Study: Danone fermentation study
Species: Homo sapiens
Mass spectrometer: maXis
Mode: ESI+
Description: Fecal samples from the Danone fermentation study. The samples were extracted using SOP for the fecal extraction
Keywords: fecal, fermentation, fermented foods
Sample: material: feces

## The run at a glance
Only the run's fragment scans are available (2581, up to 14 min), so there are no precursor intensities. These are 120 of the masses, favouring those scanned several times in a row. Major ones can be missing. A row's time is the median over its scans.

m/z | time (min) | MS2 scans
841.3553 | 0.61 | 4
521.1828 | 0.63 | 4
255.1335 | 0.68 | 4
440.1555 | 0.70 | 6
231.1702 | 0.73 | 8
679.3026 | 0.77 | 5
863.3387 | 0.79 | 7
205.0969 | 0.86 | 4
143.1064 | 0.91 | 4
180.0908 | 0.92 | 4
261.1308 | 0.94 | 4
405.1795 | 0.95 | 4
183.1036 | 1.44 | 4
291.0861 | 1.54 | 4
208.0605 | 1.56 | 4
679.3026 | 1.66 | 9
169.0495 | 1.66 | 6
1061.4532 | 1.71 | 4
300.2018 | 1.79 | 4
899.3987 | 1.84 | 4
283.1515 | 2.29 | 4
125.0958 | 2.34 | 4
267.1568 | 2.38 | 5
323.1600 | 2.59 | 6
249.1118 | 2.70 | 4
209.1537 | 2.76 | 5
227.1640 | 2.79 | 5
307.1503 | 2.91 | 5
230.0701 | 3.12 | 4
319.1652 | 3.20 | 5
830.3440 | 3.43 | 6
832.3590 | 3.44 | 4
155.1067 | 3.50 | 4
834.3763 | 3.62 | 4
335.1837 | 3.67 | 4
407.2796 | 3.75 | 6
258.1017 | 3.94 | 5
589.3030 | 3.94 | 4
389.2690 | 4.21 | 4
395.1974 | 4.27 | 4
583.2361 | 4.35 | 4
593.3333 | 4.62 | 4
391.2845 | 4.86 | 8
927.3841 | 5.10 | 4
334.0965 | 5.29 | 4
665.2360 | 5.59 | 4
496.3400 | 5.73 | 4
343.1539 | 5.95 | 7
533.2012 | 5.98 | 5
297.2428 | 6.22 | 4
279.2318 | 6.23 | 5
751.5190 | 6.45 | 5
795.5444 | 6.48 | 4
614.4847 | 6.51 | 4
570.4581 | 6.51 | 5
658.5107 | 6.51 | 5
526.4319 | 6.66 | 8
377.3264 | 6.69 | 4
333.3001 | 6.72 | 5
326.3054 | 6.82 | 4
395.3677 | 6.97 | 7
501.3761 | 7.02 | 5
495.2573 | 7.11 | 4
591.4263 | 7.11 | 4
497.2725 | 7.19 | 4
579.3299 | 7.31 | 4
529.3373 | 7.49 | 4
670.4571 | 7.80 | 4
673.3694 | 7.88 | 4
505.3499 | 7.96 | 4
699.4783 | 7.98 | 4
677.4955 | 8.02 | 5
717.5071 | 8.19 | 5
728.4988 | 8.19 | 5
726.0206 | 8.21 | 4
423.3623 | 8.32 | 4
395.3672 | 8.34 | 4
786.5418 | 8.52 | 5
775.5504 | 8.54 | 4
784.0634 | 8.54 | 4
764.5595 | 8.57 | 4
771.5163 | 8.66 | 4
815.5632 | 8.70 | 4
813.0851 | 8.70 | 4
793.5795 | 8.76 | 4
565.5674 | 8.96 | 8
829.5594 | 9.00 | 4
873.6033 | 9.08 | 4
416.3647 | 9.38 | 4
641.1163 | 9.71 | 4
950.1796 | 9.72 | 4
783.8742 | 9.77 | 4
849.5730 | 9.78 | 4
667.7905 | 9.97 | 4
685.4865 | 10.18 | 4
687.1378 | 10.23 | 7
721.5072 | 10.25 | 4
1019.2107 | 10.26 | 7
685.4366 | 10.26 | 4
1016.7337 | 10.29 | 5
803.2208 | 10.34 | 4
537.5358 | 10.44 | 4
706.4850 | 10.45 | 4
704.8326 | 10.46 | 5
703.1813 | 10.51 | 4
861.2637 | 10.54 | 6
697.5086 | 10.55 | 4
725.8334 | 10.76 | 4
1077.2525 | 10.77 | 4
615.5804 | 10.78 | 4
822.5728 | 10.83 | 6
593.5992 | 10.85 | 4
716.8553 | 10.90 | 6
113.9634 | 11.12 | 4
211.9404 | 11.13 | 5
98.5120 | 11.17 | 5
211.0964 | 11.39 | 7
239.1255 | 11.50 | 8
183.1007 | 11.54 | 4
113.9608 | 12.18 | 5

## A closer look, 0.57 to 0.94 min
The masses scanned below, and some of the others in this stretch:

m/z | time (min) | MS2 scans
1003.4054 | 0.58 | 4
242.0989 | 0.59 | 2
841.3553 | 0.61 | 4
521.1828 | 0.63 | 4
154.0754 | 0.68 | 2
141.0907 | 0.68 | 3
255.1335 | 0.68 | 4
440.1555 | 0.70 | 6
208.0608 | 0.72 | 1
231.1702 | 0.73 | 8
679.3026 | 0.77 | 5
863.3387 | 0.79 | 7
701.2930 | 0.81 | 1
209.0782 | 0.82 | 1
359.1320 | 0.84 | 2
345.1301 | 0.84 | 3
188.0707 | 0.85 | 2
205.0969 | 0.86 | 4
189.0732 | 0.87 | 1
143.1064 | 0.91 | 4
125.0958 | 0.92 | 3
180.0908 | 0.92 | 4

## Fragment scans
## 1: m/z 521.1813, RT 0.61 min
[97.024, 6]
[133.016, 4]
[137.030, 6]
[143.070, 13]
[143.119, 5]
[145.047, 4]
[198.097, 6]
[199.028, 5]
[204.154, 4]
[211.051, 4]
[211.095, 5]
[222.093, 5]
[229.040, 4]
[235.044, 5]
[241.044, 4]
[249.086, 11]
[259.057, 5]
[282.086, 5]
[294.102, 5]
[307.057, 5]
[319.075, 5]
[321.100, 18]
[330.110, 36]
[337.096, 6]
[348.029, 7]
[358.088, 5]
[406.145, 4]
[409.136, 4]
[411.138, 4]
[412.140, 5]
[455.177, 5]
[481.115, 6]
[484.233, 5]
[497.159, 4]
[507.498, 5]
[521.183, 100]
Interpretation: Small ions: 143.070 C7H11O3+. Formula: undetermined. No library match.

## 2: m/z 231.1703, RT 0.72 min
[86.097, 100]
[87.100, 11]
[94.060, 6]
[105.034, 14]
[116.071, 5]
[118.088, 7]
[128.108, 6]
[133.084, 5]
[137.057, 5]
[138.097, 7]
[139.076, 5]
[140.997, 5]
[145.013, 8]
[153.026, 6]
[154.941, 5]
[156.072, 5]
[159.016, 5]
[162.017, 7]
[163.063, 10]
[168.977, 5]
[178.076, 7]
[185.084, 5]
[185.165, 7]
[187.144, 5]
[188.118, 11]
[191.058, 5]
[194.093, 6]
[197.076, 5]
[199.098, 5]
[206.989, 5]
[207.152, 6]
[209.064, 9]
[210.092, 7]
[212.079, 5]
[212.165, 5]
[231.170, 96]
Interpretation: Likely formula C11H22N2O3 ([M+H]+, ion C11H23N2O3+).

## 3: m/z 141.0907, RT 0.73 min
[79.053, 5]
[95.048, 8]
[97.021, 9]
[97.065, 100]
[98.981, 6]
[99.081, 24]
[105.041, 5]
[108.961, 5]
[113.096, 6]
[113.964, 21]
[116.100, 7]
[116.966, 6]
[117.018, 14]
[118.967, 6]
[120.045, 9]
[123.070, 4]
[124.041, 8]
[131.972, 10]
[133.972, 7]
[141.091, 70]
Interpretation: The ion is C8H13O2+. This scan alone may not settle the call.
Fragment ions:
  79.053 = C6H7+ (C2H6O2 lost)
  95.048 = C6H7O+ (C2H6O lost)
  97.065 = C6H9O+ (C2H4O lost)
  113.096 = C7H13O+ (CO lost)
  141.091 = C8H13O2+ precursor

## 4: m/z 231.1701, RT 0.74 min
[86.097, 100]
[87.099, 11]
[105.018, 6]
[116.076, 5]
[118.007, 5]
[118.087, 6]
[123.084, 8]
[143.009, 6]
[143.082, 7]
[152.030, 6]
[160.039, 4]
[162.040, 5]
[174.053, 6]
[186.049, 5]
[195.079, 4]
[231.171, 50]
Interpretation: Small ions: 86.097 C5H12N+. Formula: undetermined. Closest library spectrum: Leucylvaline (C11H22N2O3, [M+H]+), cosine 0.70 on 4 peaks; too weak to name it.

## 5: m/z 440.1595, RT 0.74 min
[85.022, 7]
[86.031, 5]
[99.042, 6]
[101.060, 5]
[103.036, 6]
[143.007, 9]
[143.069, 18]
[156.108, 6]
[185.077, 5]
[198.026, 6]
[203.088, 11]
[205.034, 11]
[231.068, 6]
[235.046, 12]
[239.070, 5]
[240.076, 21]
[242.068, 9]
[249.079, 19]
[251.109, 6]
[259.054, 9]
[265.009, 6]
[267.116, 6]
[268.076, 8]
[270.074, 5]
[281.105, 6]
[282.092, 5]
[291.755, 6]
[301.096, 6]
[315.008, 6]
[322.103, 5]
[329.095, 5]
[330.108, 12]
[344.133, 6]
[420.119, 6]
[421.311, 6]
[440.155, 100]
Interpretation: Small ions: 101.060 C5H9O2+. Formula: undetermined. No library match.

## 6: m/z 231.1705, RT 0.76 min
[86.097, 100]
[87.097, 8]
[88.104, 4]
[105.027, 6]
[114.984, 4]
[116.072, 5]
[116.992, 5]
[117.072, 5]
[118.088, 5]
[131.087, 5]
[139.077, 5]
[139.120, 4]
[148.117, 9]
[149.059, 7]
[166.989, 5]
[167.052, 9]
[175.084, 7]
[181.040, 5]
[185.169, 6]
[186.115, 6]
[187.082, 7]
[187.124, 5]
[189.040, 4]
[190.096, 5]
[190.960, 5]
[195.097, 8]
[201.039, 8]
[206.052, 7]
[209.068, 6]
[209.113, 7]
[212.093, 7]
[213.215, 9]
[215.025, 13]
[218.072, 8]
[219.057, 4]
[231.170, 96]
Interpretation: Likely formula C11H22N2O3 ([M+H]+, ion C11H23N2O3+). Likely class: Carboxylic acids and derivatives.
Fragment ions:
  86.097 = C5H12N+
  231.170 = C11H23N2O3+ precursor

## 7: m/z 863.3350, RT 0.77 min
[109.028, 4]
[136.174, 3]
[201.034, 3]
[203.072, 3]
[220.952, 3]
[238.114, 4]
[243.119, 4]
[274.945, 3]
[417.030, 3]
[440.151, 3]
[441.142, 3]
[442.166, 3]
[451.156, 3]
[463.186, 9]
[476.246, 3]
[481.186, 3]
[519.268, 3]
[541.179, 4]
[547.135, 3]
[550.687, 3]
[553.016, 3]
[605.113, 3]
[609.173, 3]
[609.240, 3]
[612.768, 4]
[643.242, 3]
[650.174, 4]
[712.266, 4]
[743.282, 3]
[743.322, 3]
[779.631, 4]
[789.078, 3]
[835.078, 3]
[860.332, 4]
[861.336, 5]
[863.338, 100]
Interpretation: Tentative composition C33H60NaO24+. Another ion of the same compound would help confirm this.

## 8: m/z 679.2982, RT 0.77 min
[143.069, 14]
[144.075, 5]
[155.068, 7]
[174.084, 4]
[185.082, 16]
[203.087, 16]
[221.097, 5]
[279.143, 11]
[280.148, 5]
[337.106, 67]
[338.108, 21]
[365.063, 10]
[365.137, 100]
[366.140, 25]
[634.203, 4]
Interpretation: Tentative composition C35H43N4O10+. The call may need more than this one scan.
Structure candidates for C35H42N4O10 [M+H]+, most likely first:
  Hv-NCC-1, COC(=O)C1C(=O)c2c([nH]c(Cc3[nH]c(C=O)c(C)c3CCO)c2C)C1c1[nH]c(CC2NC(=O)C(C(O)CO)=C2C)c(C)c1CCC(=O)O: 0.25
  not listed: 0.75
Fragment ions:
  143.069 = C7H11O3+
  185.082 = C10H9N4+
  279.143 = C12H23O7+
  337.106 = C20H17O5+

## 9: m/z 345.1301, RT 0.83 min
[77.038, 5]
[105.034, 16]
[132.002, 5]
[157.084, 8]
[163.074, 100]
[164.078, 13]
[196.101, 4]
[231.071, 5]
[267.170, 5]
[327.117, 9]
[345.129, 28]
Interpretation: Tentative composition C17H22NaO6+. This scan alone may not settle the call.
Fragment ions:
  77.038 = C6H5+
  105.034 = C7H5O+
  157.084 = C6H14NaO3+
  163.074 = C10H11O2+
  345.129 = C17H22NaO6+ precursor

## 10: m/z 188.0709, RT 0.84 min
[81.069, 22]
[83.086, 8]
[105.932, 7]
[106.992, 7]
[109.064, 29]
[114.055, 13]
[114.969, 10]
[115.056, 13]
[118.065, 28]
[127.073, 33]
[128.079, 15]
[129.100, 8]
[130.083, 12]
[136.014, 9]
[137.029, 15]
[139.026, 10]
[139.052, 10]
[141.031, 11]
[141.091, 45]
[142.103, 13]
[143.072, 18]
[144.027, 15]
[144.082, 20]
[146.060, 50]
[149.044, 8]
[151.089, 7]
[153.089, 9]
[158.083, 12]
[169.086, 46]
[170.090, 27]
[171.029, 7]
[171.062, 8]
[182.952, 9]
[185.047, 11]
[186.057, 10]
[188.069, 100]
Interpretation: The ion is C11H10NO2+. This scan alone may not settle the call.

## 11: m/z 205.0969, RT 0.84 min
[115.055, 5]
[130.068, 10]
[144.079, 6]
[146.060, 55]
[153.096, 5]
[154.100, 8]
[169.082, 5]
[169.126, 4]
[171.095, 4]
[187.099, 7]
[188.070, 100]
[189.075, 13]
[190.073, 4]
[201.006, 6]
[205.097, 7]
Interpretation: [M+H]+ of C11H12N2O2, probably Tryptophan, NC(Cc1c[nH]c2ccccc12)C(=O)O. Likely class: Indoles and derivatives. This scan alone may not settle the call.
Structure candidates for C11H12N2O2 [M+H]+, most likely first:
  Tryptophan, NC(Cc1c[nH]c2ccccc12)C(=O)O: 0.87
  not listed: 0.13
Fragment ions:
  146.060 = C9H8NO+ (C2H5NO lost)
  188.070 = C11H10NO2+ (NH3 lost)
  205.097 = C11H13N2O2+ precursor

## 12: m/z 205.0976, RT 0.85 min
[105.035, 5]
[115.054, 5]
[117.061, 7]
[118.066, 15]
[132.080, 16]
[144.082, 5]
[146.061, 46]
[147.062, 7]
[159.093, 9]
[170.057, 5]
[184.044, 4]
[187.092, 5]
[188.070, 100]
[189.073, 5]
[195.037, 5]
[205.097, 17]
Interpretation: [M+H]+ of C11H12N2O2, probably Tryptophan, NC(Cc1c[nH]c2ccccc12)C(=O)O. Likely class: Indoles and derivatives. This scan alone may not settle the call.
Structure candidates for C11H12N2O2 [M+H]+, most likely first:
  Tryptophan, NC(Cc1c[nH]c2ccccc12)C(=O)O: 0.87
  not listed: 0.13
Fragment ions:
  115.054 = C9H7+ (C2H6N2O2 lost)
  132.080 = C9H10N+ (C2H3NO2 lost)
  188.070 = C11H10NO2+ (NH3 lost)
  205.097 = C11H13N2O2+ precursor

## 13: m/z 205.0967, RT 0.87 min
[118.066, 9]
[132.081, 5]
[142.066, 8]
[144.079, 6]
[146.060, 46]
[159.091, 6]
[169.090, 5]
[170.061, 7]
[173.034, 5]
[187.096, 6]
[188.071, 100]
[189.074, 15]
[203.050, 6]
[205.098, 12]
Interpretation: [M+H]+ of C11H12N2O2, probably Tryptophan, NC(Cc1c[nH]c2ccccc12)C(=O)O. Likely class: Indoles and derivatives. This scan alone may not settle the call.
Structure candidates for C11H12N2O2 [M+H]+, most likely first:
  Tryptophan, NC(Cc1c[nH]c2ccccc12)C(=O)O: 0.87
  not listed: 0.13
Fragment ions:
  132.081 = C9H10N+ (C2H3NO2 lost)
  146.060 = C9H8NO+ (C2H5NO lost)
  159.091 = C10H11N2+ tryptophan immonium
  188.071 = C11H10NO2+ (NH3 lost)
  205.098 = C11H13N2O2+ precursor

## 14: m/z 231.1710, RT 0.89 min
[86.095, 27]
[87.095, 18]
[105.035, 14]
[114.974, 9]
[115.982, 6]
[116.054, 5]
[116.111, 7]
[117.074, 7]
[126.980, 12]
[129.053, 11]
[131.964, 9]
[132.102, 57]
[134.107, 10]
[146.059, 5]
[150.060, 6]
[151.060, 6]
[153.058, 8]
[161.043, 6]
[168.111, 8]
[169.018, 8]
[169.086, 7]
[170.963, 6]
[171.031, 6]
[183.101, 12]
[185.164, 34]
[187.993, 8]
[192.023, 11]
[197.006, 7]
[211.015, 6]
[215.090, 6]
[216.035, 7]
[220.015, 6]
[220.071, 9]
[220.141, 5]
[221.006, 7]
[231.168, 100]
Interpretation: The ion is C11H23N2O3+. This scan alone may not settle the call.

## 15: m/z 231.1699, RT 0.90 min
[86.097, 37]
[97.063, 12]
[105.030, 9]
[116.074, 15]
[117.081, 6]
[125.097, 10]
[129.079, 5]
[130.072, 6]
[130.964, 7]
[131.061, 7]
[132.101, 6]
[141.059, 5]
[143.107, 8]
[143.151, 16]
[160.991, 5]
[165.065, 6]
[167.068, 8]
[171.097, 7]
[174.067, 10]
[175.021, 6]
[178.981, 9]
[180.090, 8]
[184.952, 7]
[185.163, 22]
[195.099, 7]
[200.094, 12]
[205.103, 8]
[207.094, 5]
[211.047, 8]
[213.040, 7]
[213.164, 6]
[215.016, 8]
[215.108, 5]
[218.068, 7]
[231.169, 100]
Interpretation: Tentative composition C11H23N2O3+.

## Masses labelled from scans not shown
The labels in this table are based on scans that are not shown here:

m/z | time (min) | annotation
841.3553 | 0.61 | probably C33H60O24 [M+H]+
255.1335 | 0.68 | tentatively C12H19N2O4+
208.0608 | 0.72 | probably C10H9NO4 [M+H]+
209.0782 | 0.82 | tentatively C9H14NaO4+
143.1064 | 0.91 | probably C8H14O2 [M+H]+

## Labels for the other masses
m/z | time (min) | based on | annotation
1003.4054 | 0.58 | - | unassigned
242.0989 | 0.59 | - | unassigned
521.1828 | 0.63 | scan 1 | unassigned
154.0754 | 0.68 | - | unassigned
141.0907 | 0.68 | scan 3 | probably C8H13O2+
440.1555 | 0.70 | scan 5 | unassigned
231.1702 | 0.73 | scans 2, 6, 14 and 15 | probably C11H22N2O3 [M+H]+
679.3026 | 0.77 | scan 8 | tentatively C35H43N4O10+
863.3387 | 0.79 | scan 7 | tentatively C33H60NaO24+
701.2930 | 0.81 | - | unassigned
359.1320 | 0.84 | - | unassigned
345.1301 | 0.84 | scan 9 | tentatively C17H22NaO6+
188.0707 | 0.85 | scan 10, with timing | probably [M+H-NH3]+ of the molecule that gives 205.0969 (likely Tryptophan)
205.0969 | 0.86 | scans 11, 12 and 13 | likely Tryptophan, C11H12N2O2 [M+H]+
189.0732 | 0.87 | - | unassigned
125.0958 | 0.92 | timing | probably [M+H-H2O]+ of the molecule that gives 143.1064 (C8H14O2)
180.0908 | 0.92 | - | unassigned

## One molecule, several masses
- At 0.86 min, 2 masses probably come from one molecule, likely Tryptophan (C11H12N2O2): 205.0969 [M+H]+ and 188.0707 [M+H-NH3]+.
- At 0.91 min, 2 masses probably come from one molecule, C8H14O2: 143.1064 [M+H]+ and 125.0958 [M+H-H2O]+.